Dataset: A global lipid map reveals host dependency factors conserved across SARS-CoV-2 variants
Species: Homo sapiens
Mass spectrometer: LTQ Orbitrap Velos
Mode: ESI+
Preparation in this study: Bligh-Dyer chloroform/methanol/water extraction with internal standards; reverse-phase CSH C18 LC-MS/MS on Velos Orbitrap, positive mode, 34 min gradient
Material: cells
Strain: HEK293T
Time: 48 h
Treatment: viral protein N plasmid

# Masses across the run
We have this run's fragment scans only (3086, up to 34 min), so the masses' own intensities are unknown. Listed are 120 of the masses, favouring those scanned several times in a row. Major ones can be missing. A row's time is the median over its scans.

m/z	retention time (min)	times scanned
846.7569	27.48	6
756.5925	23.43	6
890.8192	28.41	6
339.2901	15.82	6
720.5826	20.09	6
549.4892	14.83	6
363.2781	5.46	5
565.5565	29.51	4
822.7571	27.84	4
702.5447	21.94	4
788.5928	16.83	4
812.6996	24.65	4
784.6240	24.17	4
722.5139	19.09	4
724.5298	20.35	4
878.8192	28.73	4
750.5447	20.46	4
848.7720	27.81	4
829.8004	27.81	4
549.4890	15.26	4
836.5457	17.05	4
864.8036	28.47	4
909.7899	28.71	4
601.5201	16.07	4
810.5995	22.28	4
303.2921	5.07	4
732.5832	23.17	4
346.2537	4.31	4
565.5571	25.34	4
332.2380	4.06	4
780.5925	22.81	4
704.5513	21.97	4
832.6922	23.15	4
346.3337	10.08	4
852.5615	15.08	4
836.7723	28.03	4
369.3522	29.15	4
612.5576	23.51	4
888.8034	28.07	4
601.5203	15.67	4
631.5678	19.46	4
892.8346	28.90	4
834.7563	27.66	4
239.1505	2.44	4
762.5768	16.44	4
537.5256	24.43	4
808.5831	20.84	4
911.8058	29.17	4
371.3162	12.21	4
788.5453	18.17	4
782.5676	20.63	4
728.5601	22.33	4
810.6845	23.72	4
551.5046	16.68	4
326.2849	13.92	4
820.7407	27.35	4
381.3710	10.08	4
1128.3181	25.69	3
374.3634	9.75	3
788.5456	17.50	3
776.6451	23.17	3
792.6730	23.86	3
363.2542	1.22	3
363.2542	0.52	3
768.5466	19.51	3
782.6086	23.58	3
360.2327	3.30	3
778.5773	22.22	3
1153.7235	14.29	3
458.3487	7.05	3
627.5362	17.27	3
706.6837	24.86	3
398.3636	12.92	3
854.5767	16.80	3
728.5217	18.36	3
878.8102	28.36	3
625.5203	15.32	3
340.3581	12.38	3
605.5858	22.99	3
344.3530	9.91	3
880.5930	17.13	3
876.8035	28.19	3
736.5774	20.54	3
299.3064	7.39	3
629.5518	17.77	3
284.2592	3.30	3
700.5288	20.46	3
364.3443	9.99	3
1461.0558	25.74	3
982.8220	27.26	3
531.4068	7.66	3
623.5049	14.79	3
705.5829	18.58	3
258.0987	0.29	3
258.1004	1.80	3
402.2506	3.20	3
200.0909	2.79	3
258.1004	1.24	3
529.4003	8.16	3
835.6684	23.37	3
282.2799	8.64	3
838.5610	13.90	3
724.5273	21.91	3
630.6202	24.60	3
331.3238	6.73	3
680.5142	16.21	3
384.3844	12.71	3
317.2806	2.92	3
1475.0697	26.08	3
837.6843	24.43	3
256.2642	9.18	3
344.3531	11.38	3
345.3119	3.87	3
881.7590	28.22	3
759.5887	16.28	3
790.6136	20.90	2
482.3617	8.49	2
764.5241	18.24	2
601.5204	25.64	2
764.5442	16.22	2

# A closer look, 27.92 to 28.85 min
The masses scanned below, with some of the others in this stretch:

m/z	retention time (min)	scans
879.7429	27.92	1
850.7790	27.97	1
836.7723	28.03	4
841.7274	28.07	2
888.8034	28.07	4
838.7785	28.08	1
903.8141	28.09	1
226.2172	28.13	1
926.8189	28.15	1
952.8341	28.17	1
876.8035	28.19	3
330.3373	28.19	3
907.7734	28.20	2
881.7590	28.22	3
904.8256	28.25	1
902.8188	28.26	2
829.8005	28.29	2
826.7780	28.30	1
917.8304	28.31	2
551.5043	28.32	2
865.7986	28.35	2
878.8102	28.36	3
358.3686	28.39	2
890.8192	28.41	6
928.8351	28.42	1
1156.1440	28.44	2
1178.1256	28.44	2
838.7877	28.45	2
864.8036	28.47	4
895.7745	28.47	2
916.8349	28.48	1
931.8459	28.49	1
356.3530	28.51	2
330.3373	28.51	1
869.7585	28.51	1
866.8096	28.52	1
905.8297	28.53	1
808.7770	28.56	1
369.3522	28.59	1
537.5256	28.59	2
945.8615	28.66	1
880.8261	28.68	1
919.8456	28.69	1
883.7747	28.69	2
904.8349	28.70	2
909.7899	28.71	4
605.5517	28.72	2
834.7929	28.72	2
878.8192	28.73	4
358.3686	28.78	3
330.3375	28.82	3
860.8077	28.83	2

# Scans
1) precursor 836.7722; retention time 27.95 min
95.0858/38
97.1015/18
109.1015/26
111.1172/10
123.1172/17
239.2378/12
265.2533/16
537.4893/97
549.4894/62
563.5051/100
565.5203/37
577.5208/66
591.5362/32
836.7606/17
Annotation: Lipid: TG 49:1 (C52H98O6, [M+NH4]+).
Annotated peaks:
591.5362 C38H71O4+
577.5208 C37H69O4+
565.5203 C36H69O4+
563.5051 C36H67O4+
549.4894 C35H65O4+
537.4893 C34H65O4+
265.2533 C18H33O+
239.2378 C16H31O+
123.1172 C9H15+
111.1172 C8H15+
109.1015 C8H13+
97.1015 C7H13+
95.0858 C7H11+

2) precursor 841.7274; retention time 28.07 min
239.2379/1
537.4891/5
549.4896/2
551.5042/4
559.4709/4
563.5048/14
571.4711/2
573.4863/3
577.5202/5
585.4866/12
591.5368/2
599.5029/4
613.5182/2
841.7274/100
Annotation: Appears at about the same time as scan 1, and the two masses fit one molecule, C52H98O6, as [M+NH4]+ there and [M+Na]+ here. That would make the ion C52H98NaO6+.
Annotated peaks:
841.7274 precursor
613.5182 C38H70NaO4+
599.5029 C37H68NaO4+
591.5368 C38H71O4+
585.4866 C36H66NaO4+
573.4863 C35H66NaO4+
571.4711 C35H64NaO4+
563.5048 C36H67O4+
559.4709 C34H64NaO4+
549.4896 C35H65O4+
537.4891 C34H65O4+
239.2379 C16H31O+

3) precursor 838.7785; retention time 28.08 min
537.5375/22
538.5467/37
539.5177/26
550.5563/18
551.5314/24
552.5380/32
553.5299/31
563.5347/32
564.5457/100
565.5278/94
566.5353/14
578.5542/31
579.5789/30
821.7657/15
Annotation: Ion formula C52H102NO6+; adduct and structure open. The selected precursor is its M+2 isotope peak.

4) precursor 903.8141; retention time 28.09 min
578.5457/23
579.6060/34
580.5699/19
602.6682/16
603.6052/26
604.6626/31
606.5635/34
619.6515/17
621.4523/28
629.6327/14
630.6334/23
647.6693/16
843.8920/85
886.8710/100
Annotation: Best ion formula, uncertain: C56H107N2O6+. This ion alone may not settle the call.

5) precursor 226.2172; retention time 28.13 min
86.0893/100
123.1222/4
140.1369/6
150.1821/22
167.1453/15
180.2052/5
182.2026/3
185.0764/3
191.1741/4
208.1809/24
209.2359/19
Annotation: Ion formula C14H28NO+; adduct and structure open. A better scan would help confirm this. Much of the strong signal is not assigned to this ion.

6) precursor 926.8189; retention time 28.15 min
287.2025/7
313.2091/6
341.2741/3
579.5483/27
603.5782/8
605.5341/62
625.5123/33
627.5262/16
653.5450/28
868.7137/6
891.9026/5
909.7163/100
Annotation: Ion formula C59H108NO6+; adduct and structure open.

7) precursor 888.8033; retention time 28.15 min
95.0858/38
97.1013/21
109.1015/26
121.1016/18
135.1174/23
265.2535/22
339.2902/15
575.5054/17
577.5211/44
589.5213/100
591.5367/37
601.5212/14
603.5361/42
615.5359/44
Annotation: triacylglycerol; TG 53:3; C56H102O6; [M+NH4]+.
Annotated peaks:
615.5359 C40H71O4+
603.5361 C39H71O4+
601.5212 C39H69O4+
591.5367 C38H71O4+
589.5213 C38H69O4+
577.5211 C37H69O4+
575.5054 C37H67O4+
339.2902 C21H39O3+
265.2535 C18H33O+
135.1174 C10H15+
121.1016 C9H13+
109.1015 C8H13+
97.1013 C7H13+
95.0858 C7H11+

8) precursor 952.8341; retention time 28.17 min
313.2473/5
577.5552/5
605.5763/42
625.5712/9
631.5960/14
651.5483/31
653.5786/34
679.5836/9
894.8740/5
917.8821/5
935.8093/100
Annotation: Best ion formula, uncertain: C61H110NO6+. (p = 0.86).
Annotated peaks:
935.8093 C61H107O6+ (loss of NH3)
577.5552 C38H73O3+

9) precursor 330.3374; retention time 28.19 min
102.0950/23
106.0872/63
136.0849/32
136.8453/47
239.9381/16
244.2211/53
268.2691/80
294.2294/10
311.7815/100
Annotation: Ion formula C20H44NO2+; adduct and structure open. Much of the strong signal is not assigned to this ion.

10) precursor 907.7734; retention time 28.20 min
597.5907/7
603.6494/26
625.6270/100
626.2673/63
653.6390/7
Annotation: Likely formula C57H104O6 ([M+Na]+, ion C57H104NaO6+). (p = 0.91). Likely class: Glycerolipids. A better scan would help confirm this.
Annotated peaks:
625.6270 C42H82NaO+

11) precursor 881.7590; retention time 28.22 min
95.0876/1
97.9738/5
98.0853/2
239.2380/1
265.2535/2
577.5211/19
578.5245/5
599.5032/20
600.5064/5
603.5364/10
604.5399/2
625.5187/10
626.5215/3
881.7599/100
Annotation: Likely formula C55H102O6 ([M+Na]+, ion C55H102NaO6+). (p = 0.94).
Annotated peaks:
881.7599 precursor
625.5187 C39H70NaO4+
603.5364 C39H71O4+
577.5211 C37H69O4+
265.2535 C18H33O+
239.2380 C16H31O+

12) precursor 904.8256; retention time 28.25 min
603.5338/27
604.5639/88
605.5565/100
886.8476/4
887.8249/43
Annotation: Best ion formula, uncertain: C57H108NO6+. The selected precursor is its M+2 isotope peak.

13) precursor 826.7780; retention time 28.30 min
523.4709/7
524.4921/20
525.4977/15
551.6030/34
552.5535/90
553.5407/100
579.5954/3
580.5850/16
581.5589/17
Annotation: Best ion formula, uncertain: C51H102NO6+. The selected precursor is its M+2 isotope peak.

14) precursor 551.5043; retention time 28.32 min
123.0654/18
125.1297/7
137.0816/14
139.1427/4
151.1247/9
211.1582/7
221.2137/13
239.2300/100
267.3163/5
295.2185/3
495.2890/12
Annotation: Best ion formula, uncertain: C35H67O4+.

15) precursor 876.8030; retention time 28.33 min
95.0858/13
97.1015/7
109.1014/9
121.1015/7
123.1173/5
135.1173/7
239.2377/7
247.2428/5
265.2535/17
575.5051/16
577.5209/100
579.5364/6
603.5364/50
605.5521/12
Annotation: Elutes with scan 11, and together they fit one molecule, C55H102O6, as [M+Na]+ there and [M+NH4]+ here. Level 3: TG 52:2 | C55H102O6 | [M+NH4]+.
Annotated peaks:
605.5521 C39H73O4+
603.5364 C39H71O4+
579.5364 C37H71O4+
577.5209 C37H69O4+
575.5051 C37H67O4+
265.2535 C18H33O+
247.2428 C18H31+
239.2377 C16H31O+
135.1173 C10H15+
123.1173 C9H15+
121.1015 C9H13+
109.1014 C8H13+
97.1015 C7H13+
95.0858 C7H11+

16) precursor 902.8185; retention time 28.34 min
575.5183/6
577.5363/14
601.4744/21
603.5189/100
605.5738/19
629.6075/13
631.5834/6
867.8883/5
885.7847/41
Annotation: Comes out with scan 10, and together they fit one molecule, C57H104O6, as [M+Na]+ there and [M+NH4]+ here. So this ion is probably C57H108NO6+.

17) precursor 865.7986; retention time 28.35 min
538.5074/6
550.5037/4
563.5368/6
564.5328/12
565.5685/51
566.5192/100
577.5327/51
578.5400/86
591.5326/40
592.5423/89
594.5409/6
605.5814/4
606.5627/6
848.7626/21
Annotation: Best ion formula, uncertain: C53H105N2O6+. A better scan would help confirm this. (p = 0.77).
Annotated peaks:
591.5326 C33H71N2O6+
577.5327 C36H69N2O3+
565.5685 C36H73N2O2+

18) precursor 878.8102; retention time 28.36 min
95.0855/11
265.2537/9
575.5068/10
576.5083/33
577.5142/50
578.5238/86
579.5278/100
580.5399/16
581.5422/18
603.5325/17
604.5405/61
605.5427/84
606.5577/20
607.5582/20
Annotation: Best ion formula, uncertain: C55H106NO6+. The selected precursor is its M+2 isotope peak.

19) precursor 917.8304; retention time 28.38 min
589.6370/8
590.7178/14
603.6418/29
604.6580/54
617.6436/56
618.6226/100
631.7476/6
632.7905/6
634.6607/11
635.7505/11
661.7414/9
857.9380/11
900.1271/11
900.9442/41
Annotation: Best ion formula, uncertain: C57H109N2O6+. This ion alone may not settle the call.

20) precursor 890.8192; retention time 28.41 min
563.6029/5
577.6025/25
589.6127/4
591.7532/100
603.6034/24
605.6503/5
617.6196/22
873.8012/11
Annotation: Best ion formula, uncertain: C56H108NO6+.

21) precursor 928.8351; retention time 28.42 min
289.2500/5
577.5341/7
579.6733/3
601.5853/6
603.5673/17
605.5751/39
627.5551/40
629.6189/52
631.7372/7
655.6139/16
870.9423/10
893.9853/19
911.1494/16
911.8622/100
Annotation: Best ion formula, uncertain: C59H110NO6+.

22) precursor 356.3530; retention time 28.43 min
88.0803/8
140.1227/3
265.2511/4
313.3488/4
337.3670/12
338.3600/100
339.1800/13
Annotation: Ion formula C22H46NO2+; adduct and structure open. Much of the strong signal is not assigned to this ion.

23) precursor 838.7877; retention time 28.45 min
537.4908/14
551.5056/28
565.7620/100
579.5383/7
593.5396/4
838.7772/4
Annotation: [M+NH4]+ of TG 49:0, C52H100O6 (rule-based lipid annotation).
Annotated peaks:
579.5383 C37H71O4+
551.5056 C35H67O4+
537.4908 C34H65O4+

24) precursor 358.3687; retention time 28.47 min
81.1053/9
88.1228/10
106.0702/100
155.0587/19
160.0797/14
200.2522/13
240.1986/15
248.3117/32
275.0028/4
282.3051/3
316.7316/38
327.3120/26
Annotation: Best ion formula, uncertain: C22H48NO2+. Much of the strong signal is not assigned to this ion.

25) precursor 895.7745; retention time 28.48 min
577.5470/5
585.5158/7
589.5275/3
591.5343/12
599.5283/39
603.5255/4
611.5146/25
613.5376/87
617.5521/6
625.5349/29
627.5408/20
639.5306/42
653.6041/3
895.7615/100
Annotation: Ion formula C56H104NaO6+; adduct and structure open. A better scan would help confirm this.

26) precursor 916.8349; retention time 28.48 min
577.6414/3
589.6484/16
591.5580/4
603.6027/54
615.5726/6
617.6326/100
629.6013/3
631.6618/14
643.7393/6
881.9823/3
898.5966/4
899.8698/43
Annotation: Best ion formula, uncertain: C58H110NO6+.

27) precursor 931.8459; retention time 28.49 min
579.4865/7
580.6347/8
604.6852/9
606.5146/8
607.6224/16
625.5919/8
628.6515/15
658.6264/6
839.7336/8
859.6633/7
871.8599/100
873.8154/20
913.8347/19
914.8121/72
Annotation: Best ion formula, uncertain: C58H111N2O6+. This ion alone may not settle the call. (p = 0.81).
Annotated peaks:
913.8347 C58H109N2O5+ (loss of H2O)
873.8154 C56H107NO5+•

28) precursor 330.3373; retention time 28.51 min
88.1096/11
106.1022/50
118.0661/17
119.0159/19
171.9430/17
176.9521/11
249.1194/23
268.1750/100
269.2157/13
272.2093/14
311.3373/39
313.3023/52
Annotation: Best ion formula, uncertain: C20H44NO2+. Much of the strong signal is not assigned to this ion.

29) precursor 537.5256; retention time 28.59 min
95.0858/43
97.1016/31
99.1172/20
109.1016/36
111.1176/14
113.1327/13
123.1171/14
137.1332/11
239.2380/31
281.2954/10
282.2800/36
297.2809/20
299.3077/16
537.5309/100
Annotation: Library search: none. Formula: undetermined. Low-mass fragments fit 137.1332 C10H17+, 123.1171 C9H15+, 113.1327 C8H17+, 111.1176 C8H15+, 109.1016 C8H13+, 99.1172 C7H15+, 97.1016 C7H13+, 95.0858 C7H11+.

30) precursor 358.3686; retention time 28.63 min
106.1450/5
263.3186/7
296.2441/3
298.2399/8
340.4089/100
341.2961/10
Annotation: Best ion formula, uncertain: C22H48NO2+. Much of the strong signal is not assigned to this ion.

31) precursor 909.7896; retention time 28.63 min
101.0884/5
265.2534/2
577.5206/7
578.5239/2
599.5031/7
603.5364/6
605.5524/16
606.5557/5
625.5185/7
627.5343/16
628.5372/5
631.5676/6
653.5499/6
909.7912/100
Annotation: Likely formula C57H106O6 ([M+Na]+, ion C57H106NaO6+). (p = 0.95). Likely class: Glycerolipids.
Annotated peaks:
909.7912 precursor
653.5499 C41H74NaO4+
625.5185 C39H70NaO4+
605.5524 C39H73O4+
603.5364 C39H71O4+
577.5206 C37H69O4+
265.2534 C18H33O+

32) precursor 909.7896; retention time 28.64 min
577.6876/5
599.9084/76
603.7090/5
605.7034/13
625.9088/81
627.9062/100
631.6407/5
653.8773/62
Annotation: Ion formula C57H106NaO6+; adduct and structure open. A better scan would help confirm this. Much of the strong signal is not assigned to this ion.

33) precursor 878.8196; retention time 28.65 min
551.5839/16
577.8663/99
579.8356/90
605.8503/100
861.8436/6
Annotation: Best ion formula, uncertain: C55H108NO6+. Much of the strong signal is not assigned to this ion.

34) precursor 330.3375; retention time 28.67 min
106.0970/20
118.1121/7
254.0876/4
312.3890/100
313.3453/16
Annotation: Best ion formula, uncertain: C20H44NO2+. A better scan would help confirm this. Much of the strong signal is not assigned to this ion.

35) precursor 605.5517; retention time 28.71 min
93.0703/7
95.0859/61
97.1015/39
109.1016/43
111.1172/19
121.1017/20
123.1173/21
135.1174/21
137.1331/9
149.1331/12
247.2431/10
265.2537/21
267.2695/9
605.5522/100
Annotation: Ion formula C39H73O4+; adduct and structure open. (p = 0.96). Likely class: Glycerolipids.
Annotated peaks:
605.5522 precursor
267.2695 C18H35O+
265.2537 C18H33O+
247.2431 C18H31+
149.1331 C11H17+
137.1331 C10H17+
135.1174 C10H15+
123.1173 C9H15+
121.1017 C9H13+
111.1172 C8H15+
109.1016 C8H13+
97.1015 C7H13+
95.0859 C7H11+
93.0703 C7H9+

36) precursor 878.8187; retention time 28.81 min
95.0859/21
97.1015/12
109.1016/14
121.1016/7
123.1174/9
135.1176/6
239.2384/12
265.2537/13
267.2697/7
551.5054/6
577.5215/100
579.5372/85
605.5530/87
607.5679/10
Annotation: Level 3: TG 52:1 | C55H104O6 | [M+NH4]+.
Annotated peaks:
607.5679 C39H75O4+
605.5530 C39H73O4+
579.5372 C37H71O4+
577.5215 C37H69O4+
551.5054 C35H67O4+
267.2697 C18H35O+
265.2537 C18H33O+
239.2384 C16H31O+
135.1176 C10H15+
123.1174 C9H15+
121.1016 C9H13+
109.1016 C8H13+
97.1015 C7H13+
95.0859 C7H11+

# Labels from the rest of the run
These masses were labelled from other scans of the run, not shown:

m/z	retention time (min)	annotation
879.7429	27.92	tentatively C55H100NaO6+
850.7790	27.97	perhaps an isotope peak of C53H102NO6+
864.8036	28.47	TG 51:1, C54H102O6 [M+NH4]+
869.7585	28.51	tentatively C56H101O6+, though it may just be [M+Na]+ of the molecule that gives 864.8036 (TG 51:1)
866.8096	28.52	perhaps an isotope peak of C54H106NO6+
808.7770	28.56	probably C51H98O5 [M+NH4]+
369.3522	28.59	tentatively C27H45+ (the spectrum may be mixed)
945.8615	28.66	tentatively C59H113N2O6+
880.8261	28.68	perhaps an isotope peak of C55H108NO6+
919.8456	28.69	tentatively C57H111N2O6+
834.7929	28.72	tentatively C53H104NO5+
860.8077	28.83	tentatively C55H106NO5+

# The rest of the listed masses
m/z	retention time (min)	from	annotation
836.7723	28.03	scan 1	TG 49:1, C52H98O6 [M+NH4]+
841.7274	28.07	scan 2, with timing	probably [M+Na]+ of the molecule that gives 836.7723 (TG 49:1)
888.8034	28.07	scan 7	TG 53:3, C56H102O6 [M+NH4]+
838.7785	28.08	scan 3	perhaps an isotope peak of C52H102NO6+
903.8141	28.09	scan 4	tentatively C56H107N2O6+
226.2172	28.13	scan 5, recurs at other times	probably C14H28NO+ (the spectrum may be mixed) (perhaps background, or a peak's tail)
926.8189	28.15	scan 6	probably C59H108NO6+
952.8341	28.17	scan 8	tentatively C61H110NO6+
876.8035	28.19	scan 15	TG 52:2, C55H102O6 [M+NH4]+
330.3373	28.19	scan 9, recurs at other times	probably C20H44NO2+ (the spectrum may be mixed) (perhaps background, or a peak's tail)
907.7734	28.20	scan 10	probably C57H104O6 [M+Na]+
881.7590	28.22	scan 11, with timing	probably [M+Na]+ of the molecule that gives 876.8035 (TG 52:2)
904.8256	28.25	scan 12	perhaps an isotope peak of C57H108NO6+
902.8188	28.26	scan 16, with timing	probably [M+NH4]+ of the molecule that gives 907.7734 (C57H104O6)
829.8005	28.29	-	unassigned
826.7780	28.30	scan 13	perhaps an isotope peak of C51H102NO6+
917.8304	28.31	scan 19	tentatively C57H109N2O6+
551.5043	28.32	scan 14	tentatively C35H67O4+
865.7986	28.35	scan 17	tentatively C53H105N2O6+
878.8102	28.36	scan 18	perhaps an isotope peak of C55H106NO6+
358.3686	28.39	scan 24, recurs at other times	tentatively C22H48NO2+ (the spectrum may be mixed) (perhaps background, or a peak's tail)
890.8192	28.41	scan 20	tentatively C56H108NO6+
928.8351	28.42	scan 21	tentatively C59H110NO6+
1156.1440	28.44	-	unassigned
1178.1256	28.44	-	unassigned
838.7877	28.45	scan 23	TG 49:0, C52H100O6 [M+NH4]+
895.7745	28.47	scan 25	probably C56H104NaO6+
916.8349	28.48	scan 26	tentatively C58H110NO6+
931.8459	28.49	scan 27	tentatively C58H111N2O6+
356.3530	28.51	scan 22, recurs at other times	probably C22H46NO2+ (the spectrum may be mixed) (perhaps background, or a peak's tail)
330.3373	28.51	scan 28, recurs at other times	tentatively C20H44NO2+ (the spectrum may be mixed) (perhaps background, or a peak's tail)
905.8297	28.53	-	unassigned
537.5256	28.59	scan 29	unassigned
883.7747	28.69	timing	probably [M+Na]+ of the molecule that gives 878.8192 (TG 52:1)
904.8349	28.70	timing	probably [M+NH4]+ of the molecule that gives 909.7899 (C57H106O6)
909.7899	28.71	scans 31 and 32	probably C57H106O6 [M+Na]+
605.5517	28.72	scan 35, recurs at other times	C39H73O4+ (perhaps background, or a peak's tail)
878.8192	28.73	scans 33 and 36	TG 52:1, C55H104O6 [M+NH4]+
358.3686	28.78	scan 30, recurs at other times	tentatively C22H48NO2+ (the spectrum may be mixed) (perhaps background, or a peak's tail)
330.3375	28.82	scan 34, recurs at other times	tentatively C20H44NO2+ (the spectrum may be mixed) (perhaps background, or a peak's tail)

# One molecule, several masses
- At 28.03 min, 2 masses probably come from one molecule, TG 49:1 (C52H98O6): 836.7723 [M+NH4]+ and 841.7274 [M+Na]+.
- At 28.19 min, 2 masses probably come from one molecule, TG 52:2 (C55H102O6): 876.8035 [M+NH4]+ and 881.7590 [M+Na]+.
- At 28.20 min, 2 masses probably come from one molecule, C57H104O6: 907.7734 [M+Na]+ and 902.8188 [M+NH4]+.
- At 28.71 min, 2 masses probably come from one molecule, C57H106O6: 909.7899 [M+Na]+ and 904.8349 [M+NH4]+.
- At 28.73 min, 2 masses probably come from one molecule, TG 52:1 (C55H104O6): 878.8192 [M+NH4]+ and 883.7747 [M+Na]+.